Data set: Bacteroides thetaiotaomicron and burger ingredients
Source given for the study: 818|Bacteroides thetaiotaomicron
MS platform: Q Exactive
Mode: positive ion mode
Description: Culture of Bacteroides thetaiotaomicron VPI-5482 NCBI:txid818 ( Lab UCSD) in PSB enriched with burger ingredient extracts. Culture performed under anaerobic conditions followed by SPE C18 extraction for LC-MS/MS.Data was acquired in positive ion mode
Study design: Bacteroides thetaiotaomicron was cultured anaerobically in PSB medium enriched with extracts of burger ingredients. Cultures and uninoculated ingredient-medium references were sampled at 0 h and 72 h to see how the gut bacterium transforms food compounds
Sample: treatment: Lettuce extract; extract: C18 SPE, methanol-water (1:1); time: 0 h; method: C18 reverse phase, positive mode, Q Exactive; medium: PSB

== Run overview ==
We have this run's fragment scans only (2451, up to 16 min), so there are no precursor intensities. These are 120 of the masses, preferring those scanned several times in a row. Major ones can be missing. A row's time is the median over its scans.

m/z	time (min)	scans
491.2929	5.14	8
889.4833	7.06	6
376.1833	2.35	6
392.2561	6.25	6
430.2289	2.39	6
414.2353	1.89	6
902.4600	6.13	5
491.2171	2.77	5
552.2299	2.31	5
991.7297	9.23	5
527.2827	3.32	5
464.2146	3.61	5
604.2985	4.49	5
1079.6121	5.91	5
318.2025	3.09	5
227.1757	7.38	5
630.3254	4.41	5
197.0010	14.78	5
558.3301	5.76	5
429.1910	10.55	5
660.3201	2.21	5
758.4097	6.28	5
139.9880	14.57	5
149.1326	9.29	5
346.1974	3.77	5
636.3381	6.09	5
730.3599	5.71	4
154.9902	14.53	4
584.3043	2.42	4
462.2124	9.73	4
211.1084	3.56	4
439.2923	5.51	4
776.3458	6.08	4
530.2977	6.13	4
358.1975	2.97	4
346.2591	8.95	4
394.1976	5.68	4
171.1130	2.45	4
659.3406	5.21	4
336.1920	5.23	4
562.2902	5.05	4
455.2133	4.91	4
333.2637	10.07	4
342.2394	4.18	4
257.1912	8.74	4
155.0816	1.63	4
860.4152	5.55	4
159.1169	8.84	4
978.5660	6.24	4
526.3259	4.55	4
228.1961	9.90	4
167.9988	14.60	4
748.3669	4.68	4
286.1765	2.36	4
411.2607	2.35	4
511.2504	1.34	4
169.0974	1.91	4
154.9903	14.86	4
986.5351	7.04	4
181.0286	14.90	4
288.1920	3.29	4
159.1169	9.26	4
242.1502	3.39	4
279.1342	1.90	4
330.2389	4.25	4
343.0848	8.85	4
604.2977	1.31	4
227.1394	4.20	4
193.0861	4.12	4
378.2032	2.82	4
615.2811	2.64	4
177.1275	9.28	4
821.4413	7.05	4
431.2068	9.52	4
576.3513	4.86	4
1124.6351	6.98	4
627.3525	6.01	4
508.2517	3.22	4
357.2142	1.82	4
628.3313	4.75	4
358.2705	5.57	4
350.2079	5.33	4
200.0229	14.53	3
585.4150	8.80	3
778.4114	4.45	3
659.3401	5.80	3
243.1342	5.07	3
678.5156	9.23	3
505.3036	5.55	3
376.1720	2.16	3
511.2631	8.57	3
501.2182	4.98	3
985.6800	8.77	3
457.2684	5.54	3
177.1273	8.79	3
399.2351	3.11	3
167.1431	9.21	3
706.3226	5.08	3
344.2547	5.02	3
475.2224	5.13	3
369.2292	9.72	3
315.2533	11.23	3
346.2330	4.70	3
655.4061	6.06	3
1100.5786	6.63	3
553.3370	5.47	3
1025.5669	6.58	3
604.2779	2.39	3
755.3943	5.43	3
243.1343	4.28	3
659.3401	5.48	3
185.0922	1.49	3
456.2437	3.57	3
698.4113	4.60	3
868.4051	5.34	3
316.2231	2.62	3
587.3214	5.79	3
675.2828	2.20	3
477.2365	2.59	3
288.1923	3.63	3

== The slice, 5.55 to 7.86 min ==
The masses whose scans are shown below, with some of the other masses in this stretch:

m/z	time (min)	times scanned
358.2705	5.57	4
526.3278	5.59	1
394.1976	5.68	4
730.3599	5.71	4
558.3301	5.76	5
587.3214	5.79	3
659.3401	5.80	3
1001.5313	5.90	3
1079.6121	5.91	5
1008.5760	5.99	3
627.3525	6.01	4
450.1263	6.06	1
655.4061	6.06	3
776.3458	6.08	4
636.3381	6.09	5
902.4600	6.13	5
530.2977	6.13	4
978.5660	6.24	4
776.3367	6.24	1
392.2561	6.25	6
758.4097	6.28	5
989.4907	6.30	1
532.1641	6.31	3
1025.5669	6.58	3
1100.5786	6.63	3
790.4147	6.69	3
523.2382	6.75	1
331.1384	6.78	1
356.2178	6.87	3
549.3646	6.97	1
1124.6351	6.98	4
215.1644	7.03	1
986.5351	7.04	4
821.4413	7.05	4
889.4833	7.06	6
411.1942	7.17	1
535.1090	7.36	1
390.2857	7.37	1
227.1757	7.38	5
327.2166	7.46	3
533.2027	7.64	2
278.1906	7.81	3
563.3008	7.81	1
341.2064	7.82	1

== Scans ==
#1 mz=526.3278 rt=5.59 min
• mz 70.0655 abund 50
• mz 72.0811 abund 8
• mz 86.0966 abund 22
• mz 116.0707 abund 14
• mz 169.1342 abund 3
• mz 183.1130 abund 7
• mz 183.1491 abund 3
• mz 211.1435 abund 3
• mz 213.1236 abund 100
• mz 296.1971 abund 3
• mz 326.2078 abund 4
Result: By mass alone: 116.0707 C5H10NO2+, 86.0966 C5H12N+, 72.0811 C4H10N+, 70.0655 C4H8N+. Candidate ion formulas, none certain: C30H44N3O5+ 0.39. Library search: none.

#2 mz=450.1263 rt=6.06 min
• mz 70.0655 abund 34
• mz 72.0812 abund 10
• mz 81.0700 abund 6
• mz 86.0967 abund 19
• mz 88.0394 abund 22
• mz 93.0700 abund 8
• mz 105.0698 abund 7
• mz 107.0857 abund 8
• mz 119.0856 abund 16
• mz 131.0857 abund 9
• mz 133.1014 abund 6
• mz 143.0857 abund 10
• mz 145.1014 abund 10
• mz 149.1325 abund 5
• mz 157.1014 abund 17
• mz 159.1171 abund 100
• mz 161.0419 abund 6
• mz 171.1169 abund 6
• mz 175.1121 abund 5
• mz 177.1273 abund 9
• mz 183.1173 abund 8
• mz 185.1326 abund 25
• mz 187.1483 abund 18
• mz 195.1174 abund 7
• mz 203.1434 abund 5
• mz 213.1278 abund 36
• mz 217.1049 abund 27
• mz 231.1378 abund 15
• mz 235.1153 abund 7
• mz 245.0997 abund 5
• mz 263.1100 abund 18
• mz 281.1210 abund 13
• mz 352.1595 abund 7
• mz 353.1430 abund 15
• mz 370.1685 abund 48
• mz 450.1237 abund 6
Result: C18H28NO8S2+; most likely C18H27NO8S2 as [M+H]+. No structure assigned.
Fragment ions:
- 70.0655: C4H8N+
- 72.0812: C4H10N+
- 81.0700: C6H9+
- 86.0967: C5H12N+
- 88.0394: C3H6NO2+
- 93.0700: C7H9+
- 105.0698: C8H9+
- 107.0857: C8H11+
- 119.0856: C9H11+
- 131.0857: C10H11+
- 133.1014: C10H13+
- 143.0857: C11H11+
- 145.1014: C11H13+
- 149.1325: C11H17+
- 157.1014: C12H13+
- 159.1171: C12H15+
- 161.0419: C10H9S+
- 171.1169: C13H15+
- 175.1121: C12H15O+
- 177.1273: C12H17O+
- 183.1173: C14H15+
- 185.1326: C14H17+
- 187.1483: C14H19+
- 195.1174: C15H15+
- 203.1434: C14H19O+
- 213.1278: C15H17O+
- 217.1049: C14H17S+
- 231.1378: C15H19O2+
- 235.1153: C14H19OS+
- 245.0997: C15H17OS+
- 263.1100: C15H19O2S+ (loss of C3H9NO6S)
- 281.1210: C15H21O3S+ (loss of C3H7NO5S)
- 353.1430: C18H25O5S+ (loss of H3NO3S)
- 370.1685: C18H28NO5S+ (loss of SO3)
- 450.1237: C18H28NO8S2+ precursor

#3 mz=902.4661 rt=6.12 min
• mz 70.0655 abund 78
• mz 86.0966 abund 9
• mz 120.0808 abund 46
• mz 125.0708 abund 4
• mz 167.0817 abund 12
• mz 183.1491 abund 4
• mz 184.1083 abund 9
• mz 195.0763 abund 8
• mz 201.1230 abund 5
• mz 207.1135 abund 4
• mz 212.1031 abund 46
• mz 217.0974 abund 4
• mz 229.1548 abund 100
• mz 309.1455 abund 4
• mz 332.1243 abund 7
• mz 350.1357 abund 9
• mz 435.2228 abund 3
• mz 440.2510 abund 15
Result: Tentative composition C42H64N9O13+.
Fragment ions:
- 70.0655: C4H8N+
- 86.0966: C5H12N+
- 120.0808: C8H10N+
- 167.0817: C8H11N2O2+
- 183.1491: C10H19N2O+
- 184.1083: C8H14N3O2+
- 195.0763: C9H11N2O3+
- 201.1230: C9H17N2O3+
- 212.1031: C9H14N3O3+
- 217.0974: C12H13N2O2+
- 229.1548: C11H21N2O3+
- 332.1243: C16H18N3O5+

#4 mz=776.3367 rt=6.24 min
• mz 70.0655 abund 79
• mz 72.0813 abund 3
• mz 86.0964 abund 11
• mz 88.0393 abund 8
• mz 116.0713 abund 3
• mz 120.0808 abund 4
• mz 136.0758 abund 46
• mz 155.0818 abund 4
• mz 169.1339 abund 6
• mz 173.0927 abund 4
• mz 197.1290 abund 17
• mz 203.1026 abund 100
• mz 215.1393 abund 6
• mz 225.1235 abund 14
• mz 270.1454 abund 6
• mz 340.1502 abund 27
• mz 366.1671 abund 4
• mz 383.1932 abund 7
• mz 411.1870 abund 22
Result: By mass alone: 169.1339 C9H17N2O+, 136.0758 C8H10NO+, 88.0393 C3H6NO2+, 86.0964 C5H12N+, 70.0655 C4H8N+. Formula: undetermined. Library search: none.

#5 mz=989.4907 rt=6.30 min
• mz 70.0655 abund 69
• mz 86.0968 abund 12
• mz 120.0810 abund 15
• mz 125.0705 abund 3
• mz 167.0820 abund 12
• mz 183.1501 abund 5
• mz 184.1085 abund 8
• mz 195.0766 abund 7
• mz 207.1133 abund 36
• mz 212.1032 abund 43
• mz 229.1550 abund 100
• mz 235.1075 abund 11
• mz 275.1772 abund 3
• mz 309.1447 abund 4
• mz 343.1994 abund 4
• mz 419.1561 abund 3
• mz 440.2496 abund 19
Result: Tentative composition C45H69N10O15+.
Fragment ions:
- 70.0655: C4H8N+
- 86.0968: C5H12N+
- 120.0810: C8H10N+
- 167.0820: C8H11N2O2+
- 183.1501: C10H19N2O+
- 184.1085: C8H14N3O2+
- 195.0766: C9H11N2O3+
- 207.1133: C11H15N2O2+
- 212.1032: C9H14N3O3+
- 229.1550: C11H21N2O3+
- 235.1075: C12H15N2O3+
- 343.1994: C16H23N8O+

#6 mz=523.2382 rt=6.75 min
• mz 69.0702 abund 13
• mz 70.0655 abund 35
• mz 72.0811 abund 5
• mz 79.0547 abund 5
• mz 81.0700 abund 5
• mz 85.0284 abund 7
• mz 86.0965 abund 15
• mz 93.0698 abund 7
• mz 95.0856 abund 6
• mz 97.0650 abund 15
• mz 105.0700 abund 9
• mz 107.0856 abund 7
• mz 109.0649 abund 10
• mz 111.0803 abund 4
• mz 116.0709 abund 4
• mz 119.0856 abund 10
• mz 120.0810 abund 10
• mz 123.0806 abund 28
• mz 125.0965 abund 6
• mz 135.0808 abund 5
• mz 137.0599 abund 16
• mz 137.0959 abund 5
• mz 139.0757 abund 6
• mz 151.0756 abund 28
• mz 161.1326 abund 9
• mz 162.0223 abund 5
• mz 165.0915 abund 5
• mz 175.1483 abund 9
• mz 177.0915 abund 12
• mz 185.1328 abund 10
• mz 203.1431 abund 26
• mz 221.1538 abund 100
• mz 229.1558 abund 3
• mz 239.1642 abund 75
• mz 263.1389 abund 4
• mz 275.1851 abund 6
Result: Tentative composition C24H35N4O9+. The call may need more than this one scan.
Fragment ions:
- 69.0702: C5H9+
- 70.0655: C4H8N+
- 72.0811: C4H10N+
- 79.0547: C6H7+
- 81.0700: C6H9+
- 85.0284: C4H5O2+
- 86.0965: C5H12N+
- 93.0698: C7H9+
- 95.0856: C7H11+
- 97.0650: C6H9O+
- 105.0700: C8H9+
- 107.0856: C8H11+
- 109.0649: C7H9O+
- 111.0803: C7H11O+
- 119.0856: C9H11+
- 120.0810: C8H10N+
- 123.0806: C8H11O+
- 125.0965: C8H13O+
- 135.0808: C9H11O+
- 137.0599: C8H9O2+
- 137.0959: C9H13O+
- 139.0757: C8H11O2+
- 151.0756: C9H11O2+
- 161.1326: C12H17+
- 165.0915: C10H13O2+
- 175.1483: C13H19+
- 177.0915: C11H13O2+
- 185.1328: C14H17+
- 203.1431: C14H19O+
- 221.1538: C14H21O2+
- 239.1642: C14H23O3+
- 263.1389: C14H19N2O3+
- 275.1851: C14H27O5+
Ranked candidates for C24H34N4O9 [M+H]+:
- CC(C)CC(NC(=O)C(N)CCC(=O)O)C(=O)NC(Cc1ccccc1)C(=O)NC(CC(=O)O)C(=O)O (in silico) (0.07)
- CCC(C)C(NC(=O)C(N)CCC(=O)O)C(=O)NC(Cc1ccccc1)C(=O)NC(CC(=O)O)C(=O)O (in silico) (0.04)
- something else (0.89)

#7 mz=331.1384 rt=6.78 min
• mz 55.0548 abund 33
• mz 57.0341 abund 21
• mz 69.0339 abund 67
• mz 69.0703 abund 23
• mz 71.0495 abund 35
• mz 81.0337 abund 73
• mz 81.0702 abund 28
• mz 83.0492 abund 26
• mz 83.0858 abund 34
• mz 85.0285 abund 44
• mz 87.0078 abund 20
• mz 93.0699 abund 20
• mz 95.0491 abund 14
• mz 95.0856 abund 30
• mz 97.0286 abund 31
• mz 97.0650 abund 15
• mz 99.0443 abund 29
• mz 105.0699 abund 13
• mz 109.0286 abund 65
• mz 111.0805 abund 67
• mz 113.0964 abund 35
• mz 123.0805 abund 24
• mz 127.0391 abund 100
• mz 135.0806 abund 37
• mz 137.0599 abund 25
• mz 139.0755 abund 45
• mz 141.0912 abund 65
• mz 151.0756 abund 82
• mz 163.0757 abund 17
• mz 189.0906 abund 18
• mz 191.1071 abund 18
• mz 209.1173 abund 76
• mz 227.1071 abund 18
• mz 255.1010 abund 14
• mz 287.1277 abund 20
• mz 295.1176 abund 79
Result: C15H23O8+; most likely C15H22O8 as [M+H]+. No structure assigned.
Fragment ions:
- 55.0548: C4H7+
- 57.0341: C3H5O+
- 69.0339: C4H5O+
- 69.0703: C5H9+
- 71.0495: C4H7O+
- 81.0337: C5H5O+
- 81.0702: C6H9+
- 83.0492: C5H7O+
- 83.0858: C6H11+
- 85.0285: C4H5O2+
- 87.0078: C3H3O3+
- 93.0699: C7H9+
- 95.0491: C6H7O+
- 95.0856: C7H11+
- 97.0286: C5H5O2+
- 97.0650: C6H9O+
- 99.0443: C5H7O2+
- 105.0699: C8H9+
- 109.0286: C6H5O2+
- 111.0805: C7H11O+
- 113.0964: C7H13O+
- 123.0805: C8H11O+
- 127.0391: C6H7O3+
- 135.0806: C9H11O+ (loss of C6H12O7)
- 137.0599: C8H9O2+ (loss of C7H14O6)
- 139.0755: C8H11O2+ (loss of C7H12O6)
- 141.0912: C8H13O2+ (loss of C7H10O6)
- 151.0756: C9H11O2+ (loss of C6H12O6)
- 163.0757: C10H11O2+ (loss of C5H12O6)
- 189.0906: C12H13O2+
- 191.1071: C12H15O2+ (loss of C3H8O6)
- 209.1173: C12H17O3+ (loss of C3H6O5)
- 295.1176: C15H19O6+ (loss of 2 H2O)

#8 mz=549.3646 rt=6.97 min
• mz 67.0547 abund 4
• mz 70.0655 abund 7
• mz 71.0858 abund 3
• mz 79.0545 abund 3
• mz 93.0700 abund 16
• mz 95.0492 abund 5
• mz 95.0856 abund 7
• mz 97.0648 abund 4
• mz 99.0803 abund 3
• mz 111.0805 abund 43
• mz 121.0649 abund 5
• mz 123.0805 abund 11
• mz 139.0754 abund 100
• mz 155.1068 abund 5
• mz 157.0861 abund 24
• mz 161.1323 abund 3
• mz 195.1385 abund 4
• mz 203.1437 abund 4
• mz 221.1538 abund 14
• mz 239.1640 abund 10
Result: Candidate ion formulas, none certain: C28H53O10+ 0.68; C29H49N4O6+ 0.15. Top candidate: [M+H]+ of C28H52O10. Assuming C28H53O10+: assigned product ions: 239.1640 C14H23O3+, 221.1538 C14H21O2+, 195.1385 C12H19O2+, 157.0861 C8H13O3+, 155.1068 C9H15O2+, 139.0754 C8H11O2+, 123.0805 C8H11O+, 121.0649 C8H9O+, 111.0805 C7H11O+, 97.0648 C6H9O+, 95.0856 C7H11+, 95.0492 C6H7O+, 93.0700 C7H9+, 67.0547 C5H7+. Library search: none.

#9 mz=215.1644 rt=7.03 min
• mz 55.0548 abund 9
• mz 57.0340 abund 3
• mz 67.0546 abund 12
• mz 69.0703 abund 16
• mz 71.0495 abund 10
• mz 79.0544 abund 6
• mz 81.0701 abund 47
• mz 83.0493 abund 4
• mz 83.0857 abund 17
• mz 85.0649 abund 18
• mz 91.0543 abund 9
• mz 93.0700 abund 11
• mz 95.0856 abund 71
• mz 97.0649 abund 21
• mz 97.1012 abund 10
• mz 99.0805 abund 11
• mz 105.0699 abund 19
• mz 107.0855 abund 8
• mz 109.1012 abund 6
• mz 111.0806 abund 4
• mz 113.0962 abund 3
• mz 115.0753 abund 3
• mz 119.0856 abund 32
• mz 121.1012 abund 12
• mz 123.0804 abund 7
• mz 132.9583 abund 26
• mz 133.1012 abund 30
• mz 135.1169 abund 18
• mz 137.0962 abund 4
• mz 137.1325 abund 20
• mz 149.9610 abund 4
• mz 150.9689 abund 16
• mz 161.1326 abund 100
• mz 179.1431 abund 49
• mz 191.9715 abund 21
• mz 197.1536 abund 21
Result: C12H23O3+; most likely C12H22O3 as [M+H]+. No structure assigned.
Fragment ions:
- 55.0548: C4H7+ (loss of C8H16O3)
- 67.0546: C5H7+ (loss of C7H16O3)
- 69.0703: C5H9+ (loss of C7H14O3)
- 71.0495: C4H7O+ (loss of C8H16O2)
- 79.0544: C6H7+
- 81.0701: C6H9+ (loss of C6H14O3)
- 83.0493: C5H7O+ (loss of C7H16O2)
- 83.0857: C6H11+ (loss of C6H12O3)
- 85.0649: C5H9O+ (loss of C7H14O2)
- 91.0543: C7H7+
- 93.0700: C7H9+
- 95.0856: C7H11+ (loss of C5H12O3)
- 97.0649: C6H9O+ (loss of C6H14O2)
- 97.1012: C7H13+ (loss of C5H10O3)
- 99.0805: C6H11O+ (loss of C6H12O2)
- 105.0699: C8H9+
- 107.0855: C8H11+
- 109.1012: C8H13+ (loss of C4H10O3)
- 119.0856: C9H11+
- 121.1012: C9H13+
- 133.1012: C10H13+
- 135.1169: C10H15+
- 137.1325: C10H17+ (loss of C2H6O3)
- 161.1326: C12H17+ (loss of 3 H2O)
- 179.1431: C12H19O+ (loss of 2 H2O)
- 197.1536: C12H21O2+ (loss of H2O)

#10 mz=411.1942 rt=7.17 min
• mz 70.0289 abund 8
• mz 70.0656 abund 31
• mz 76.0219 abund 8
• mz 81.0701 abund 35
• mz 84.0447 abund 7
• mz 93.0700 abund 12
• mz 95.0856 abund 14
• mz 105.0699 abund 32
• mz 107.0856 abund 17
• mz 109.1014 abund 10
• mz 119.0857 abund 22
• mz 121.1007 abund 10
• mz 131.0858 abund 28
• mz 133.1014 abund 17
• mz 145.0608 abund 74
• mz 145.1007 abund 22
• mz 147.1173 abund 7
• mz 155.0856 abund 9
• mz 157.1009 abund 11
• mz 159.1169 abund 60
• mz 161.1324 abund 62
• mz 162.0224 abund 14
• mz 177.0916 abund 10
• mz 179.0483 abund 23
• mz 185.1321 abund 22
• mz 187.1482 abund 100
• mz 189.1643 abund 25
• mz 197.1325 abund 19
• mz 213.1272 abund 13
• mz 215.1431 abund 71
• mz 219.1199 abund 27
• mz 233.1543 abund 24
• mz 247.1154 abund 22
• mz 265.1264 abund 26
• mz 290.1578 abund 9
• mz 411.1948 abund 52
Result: C20H31N2O5S+; most likely C20H30N2O5S as [M+H]+. No structure assigned.
Fragment ions:
- 70.0289: C3H4NO+
- 70.0656: C4H8N+
- 76.0219: C2H6NS+
- 81.0701: C6H9+
- 84.0447: C4H6NO+
- 93.0700: C7H9+
- 95.0856: C7H11+
- 105.0699: C8H9+
- 107.0856: C8H11+
- 109.1014: C8H13+
- 119.0857: C9H11+
- 121.1007: C9H13+
- 131.0858: C10H11+
- 133.1014: C10H13+
- 145.0608: C5H9N2O3+
- 145.1007: C11H13+
- 147.1173: C11H15+
- 155.0856: C12H11+
- 157.1009: C12H13+
- 159.1169: C12H15+
- 161.1324: C12H17+
- 162.0224: C5H8NO3S+
- 177.0916: C11H13O2+
- 185.1321: C14H17+
- 187.1482: C14H19+
- 189.1643: C14H21+
- 197.1325: C15H17+
- 213.1272: C15H17O+ (loss of C5H14N2O4S)
- 215.1431: C15H19O+ (loss of C5H12N2O4S)
- 219.1199: C14H19S+ (loss of C6H12N2O5)
- 233.1543: C15H21O2+ (loss of C5H10N2O3S)
- 247.1154: C15H19OS+ (loss of C5H12N2O4)
- 265.1264: C15H21O2S+ (loss of C5H10N2O3)
- 290.1578: C17H24NOS+ (loss of C3H7NO4)
- 411.1948: C20H31N2O5S+ precursor
Ranked candidates for C20H30N2O5S [M+H]+:
- CC1=CC2OC(=O)C(CSCC(N)C(=O)NCC(=O)O)C2CCC(C)=CCC1 (in silico) (0.11)
- something else (0.89)

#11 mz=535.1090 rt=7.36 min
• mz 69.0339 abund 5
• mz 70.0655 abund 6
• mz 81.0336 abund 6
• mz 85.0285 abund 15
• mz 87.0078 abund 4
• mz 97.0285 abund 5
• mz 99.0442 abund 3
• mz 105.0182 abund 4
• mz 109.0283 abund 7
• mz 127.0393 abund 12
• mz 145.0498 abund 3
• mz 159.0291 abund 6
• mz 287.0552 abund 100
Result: Likely UNII-Y21Y84KXUM, O=C(O)CC(=O)OCC1OC(Oc2c(-c3ccc(O)cc3)oc3cc(O)cc(O)c3c2=O)C(O)C(O)C1O or a close isomer (C24H22O14, [M+H]+). Class: Flavonoids.
Fragment ions:
- 69.0339: C4H5O+
- 81.0336: C5H5O+
- 85.0285: C4H5O2+
- 97.0285: C5H5O2+
- 109.0283: C6H5O2+
- 127.0393: C6H7O3+
- 159.0291: C6H7O5+
- 287.0552: C15H11O6+

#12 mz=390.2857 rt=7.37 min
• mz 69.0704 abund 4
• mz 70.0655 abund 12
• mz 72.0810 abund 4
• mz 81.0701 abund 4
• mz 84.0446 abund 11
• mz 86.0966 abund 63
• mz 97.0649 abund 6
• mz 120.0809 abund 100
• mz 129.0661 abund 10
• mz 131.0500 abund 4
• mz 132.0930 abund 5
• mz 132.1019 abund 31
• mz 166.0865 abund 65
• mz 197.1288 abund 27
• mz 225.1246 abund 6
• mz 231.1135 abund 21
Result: Candidate ion formulas, none certain: C20H40NO6+ 0.76. Assuming C20H40NO6+: fragments: 166.0865 C9H12NO2+, 97.0649 C6H9O+. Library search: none.

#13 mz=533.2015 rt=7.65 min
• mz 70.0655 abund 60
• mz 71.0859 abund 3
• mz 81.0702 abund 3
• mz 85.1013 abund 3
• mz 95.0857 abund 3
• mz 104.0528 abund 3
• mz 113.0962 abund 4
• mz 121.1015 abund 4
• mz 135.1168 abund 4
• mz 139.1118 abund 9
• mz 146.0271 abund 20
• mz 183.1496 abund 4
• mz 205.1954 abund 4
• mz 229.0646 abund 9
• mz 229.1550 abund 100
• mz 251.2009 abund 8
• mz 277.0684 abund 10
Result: By mass alone: 139.1118 C9H15O+, 70.0655 C4H8N+. Candidate ion formulas, none certain: C19H37N2O13S+ 0.09. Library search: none.

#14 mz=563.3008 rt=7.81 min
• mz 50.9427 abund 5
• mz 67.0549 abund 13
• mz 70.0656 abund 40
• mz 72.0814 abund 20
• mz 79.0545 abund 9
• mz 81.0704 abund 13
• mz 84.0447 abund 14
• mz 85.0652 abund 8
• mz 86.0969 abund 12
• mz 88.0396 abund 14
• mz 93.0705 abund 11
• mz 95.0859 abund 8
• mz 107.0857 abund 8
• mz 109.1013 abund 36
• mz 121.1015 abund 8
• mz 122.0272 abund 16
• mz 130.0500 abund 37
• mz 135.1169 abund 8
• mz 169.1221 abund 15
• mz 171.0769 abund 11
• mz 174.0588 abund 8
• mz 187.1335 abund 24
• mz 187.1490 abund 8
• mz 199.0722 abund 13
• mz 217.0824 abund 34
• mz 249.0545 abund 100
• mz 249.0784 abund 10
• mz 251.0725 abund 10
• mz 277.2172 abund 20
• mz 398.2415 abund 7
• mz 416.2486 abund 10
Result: By mass alone: 171.0769 C7H11N2O3+, 135.1169 C10H15+, 130.0500 C5H8NO3+, 121.1015 C9H13+, 109.1013 C8H13+, 107.0857 C8H11+, 95.0859 C7H11+, 93.0705 C7H9+, 88.0396 C3H6NO2+, 86.0969 C5H12N+, 85.0652 C5H9O+, 84.0447 C4H6NO+, 81.0704 C6H9+, 79.0545 C6H7+, 72.0814 C4H10N+, 70.0656 C4H8N+, 67.0549 C5H7+. Candidate ion formulas, none certain: C26H47N2O9S+ 0.08. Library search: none.

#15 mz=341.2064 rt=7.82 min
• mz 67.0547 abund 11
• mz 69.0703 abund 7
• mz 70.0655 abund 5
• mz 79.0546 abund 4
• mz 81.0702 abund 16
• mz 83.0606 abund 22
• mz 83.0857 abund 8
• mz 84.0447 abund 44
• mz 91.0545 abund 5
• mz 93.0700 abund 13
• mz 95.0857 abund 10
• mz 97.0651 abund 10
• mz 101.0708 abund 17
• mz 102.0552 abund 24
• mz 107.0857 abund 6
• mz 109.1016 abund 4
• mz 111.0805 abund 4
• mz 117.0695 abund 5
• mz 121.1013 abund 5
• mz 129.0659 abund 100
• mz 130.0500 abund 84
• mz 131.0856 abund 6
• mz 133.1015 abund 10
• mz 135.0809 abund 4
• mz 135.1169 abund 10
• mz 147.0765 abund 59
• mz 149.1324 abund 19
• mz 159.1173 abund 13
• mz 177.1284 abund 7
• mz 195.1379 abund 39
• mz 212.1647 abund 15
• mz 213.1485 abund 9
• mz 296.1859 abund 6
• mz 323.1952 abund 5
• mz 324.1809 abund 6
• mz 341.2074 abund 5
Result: C17H29N2O5+; most likely C17H28N2O5 as [M+H]+. No structure assigned.
Fragment ions:
- 67.0547: C5H7+
- 69.0703: C5H9+
- 70.0655: C4H8N+
- 81.0702: C6H9+
- 83.0606: C4H7N2+
- 83.0857: C6H11+
- 84.0447: C4H6NO+
- 91.0545: C7H7+
- 93.0700: C7H9+
- 95.0857: C7H11+
- 97.0651: C6H9O+
- 101.0708: C4H9N2O+
- 102.0552: C4H8NO2+
- 107.0857: C8H11+
- 111.0805: C7H11O+
- 117.0695: C9H9+
- 121.1013: C9H13+
- 129.0659: C5H9N2O2+
- 130.0500: C5H8NO3+
- 131.0856: C10H11+
- 133.1015: C10H13+
- 135.1169: C10H15+
- 147.0765: C5H11N2O3+ (loss of C12H18O2)
- 149.1324: C11H17+ (loss of C6H12N2O5)
- 159.1173: C12H15+ (loss of C5H14N2O5)
- 177.1284: C12H17O+ (loss of C5H12N2O4)
- 195.1379: C12H19O2+ (loss of C5H10N2O3)
- 212.1647: C12H22NO2+ (loss of C5H7NO3)
- 213.1485: C12H21O3+ (loss of C5H8N2O2)
- 296.1859: C16H26NO4+ (loss of CH3NO)
- 324.1809: C17H26NO5+ (loss of NH3)
- 341.2074: C17H29N2O5+ precursor

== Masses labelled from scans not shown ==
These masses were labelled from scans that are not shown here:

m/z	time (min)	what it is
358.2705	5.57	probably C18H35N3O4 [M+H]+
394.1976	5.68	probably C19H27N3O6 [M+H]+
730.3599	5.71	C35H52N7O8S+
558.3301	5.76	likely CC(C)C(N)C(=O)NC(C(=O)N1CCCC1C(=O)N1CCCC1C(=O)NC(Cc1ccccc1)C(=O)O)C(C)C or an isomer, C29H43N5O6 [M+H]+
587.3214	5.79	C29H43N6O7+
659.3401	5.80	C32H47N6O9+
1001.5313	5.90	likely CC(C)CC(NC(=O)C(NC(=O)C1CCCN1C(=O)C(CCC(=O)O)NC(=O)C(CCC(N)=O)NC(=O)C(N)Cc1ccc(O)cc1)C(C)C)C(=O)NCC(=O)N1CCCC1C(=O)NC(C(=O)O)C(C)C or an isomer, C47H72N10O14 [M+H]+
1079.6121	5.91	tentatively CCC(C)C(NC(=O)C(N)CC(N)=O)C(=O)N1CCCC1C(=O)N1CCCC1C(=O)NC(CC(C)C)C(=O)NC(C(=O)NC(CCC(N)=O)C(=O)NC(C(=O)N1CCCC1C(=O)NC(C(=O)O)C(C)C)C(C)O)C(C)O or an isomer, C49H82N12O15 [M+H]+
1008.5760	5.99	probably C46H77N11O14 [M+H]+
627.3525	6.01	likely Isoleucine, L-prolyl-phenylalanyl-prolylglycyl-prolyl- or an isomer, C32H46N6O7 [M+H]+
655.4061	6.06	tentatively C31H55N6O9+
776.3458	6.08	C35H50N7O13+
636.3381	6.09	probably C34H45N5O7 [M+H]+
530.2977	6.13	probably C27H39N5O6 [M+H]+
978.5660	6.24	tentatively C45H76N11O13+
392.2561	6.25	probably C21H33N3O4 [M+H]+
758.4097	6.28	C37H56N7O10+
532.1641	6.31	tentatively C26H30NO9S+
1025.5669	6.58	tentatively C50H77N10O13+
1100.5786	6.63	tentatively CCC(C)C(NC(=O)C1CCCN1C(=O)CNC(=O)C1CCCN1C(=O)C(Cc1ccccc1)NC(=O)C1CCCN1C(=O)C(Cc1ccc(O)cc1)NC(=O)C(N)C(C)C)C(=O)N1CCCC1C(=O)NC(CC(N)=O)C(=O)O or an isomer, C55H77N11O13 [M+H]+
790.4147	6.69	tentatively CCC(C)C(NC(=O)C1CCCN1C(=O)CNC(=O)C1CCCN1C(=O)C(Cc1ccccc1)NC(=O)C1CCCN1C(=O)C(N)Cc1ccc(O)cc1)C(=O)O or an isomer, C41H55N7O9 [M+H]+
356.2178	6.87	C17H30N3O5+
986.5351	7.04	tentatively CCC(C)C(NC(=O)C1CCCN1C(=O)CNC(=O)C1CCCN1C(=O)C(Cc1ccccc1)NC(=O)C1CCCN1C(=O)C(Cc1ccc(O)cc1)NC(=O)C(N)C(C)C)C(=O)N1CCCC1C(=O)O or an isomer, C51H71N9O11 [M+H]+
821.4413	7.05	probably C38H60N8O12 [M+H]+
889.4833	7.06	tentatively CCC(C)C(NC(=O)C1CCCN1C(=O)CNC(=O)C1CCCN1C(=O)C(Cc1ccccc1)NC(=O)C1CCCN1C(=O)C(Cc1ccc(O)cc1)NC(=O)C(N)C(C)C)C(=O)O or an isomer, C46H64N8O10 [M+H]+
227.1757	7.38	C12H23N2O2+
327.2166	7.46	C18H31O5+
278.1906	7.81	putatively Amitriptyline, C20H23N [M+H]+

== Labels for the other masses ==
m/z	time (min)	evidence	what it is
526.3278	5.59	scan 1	no label
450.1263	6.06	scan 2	probably C18H27NO8S2 [M+H]+
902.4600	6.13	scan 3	tentatively C42H64N9O13+
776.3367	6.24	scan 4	no label
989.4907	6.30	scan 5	tentatively C45H69N10O15+
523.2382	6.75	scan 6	tentatively C24H35N4O9+
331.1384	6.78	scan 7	probably C15H22O8 [M+H]+
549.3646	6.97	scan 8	no label
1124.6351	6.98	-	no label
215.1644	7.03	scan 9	probably C12H22O3 [M+H]+
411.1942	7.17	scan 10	probably C20H30N2O5S [M+H]+
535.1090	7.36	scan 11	likely UNII-Y21Y84KXUM or an isomer, C24H22O14 [M+H]+
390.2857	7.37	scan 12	no label
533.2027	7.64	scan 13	no label
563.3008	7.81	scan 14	no label
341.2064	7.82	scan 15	probably C17H28N2O5 [M+H]+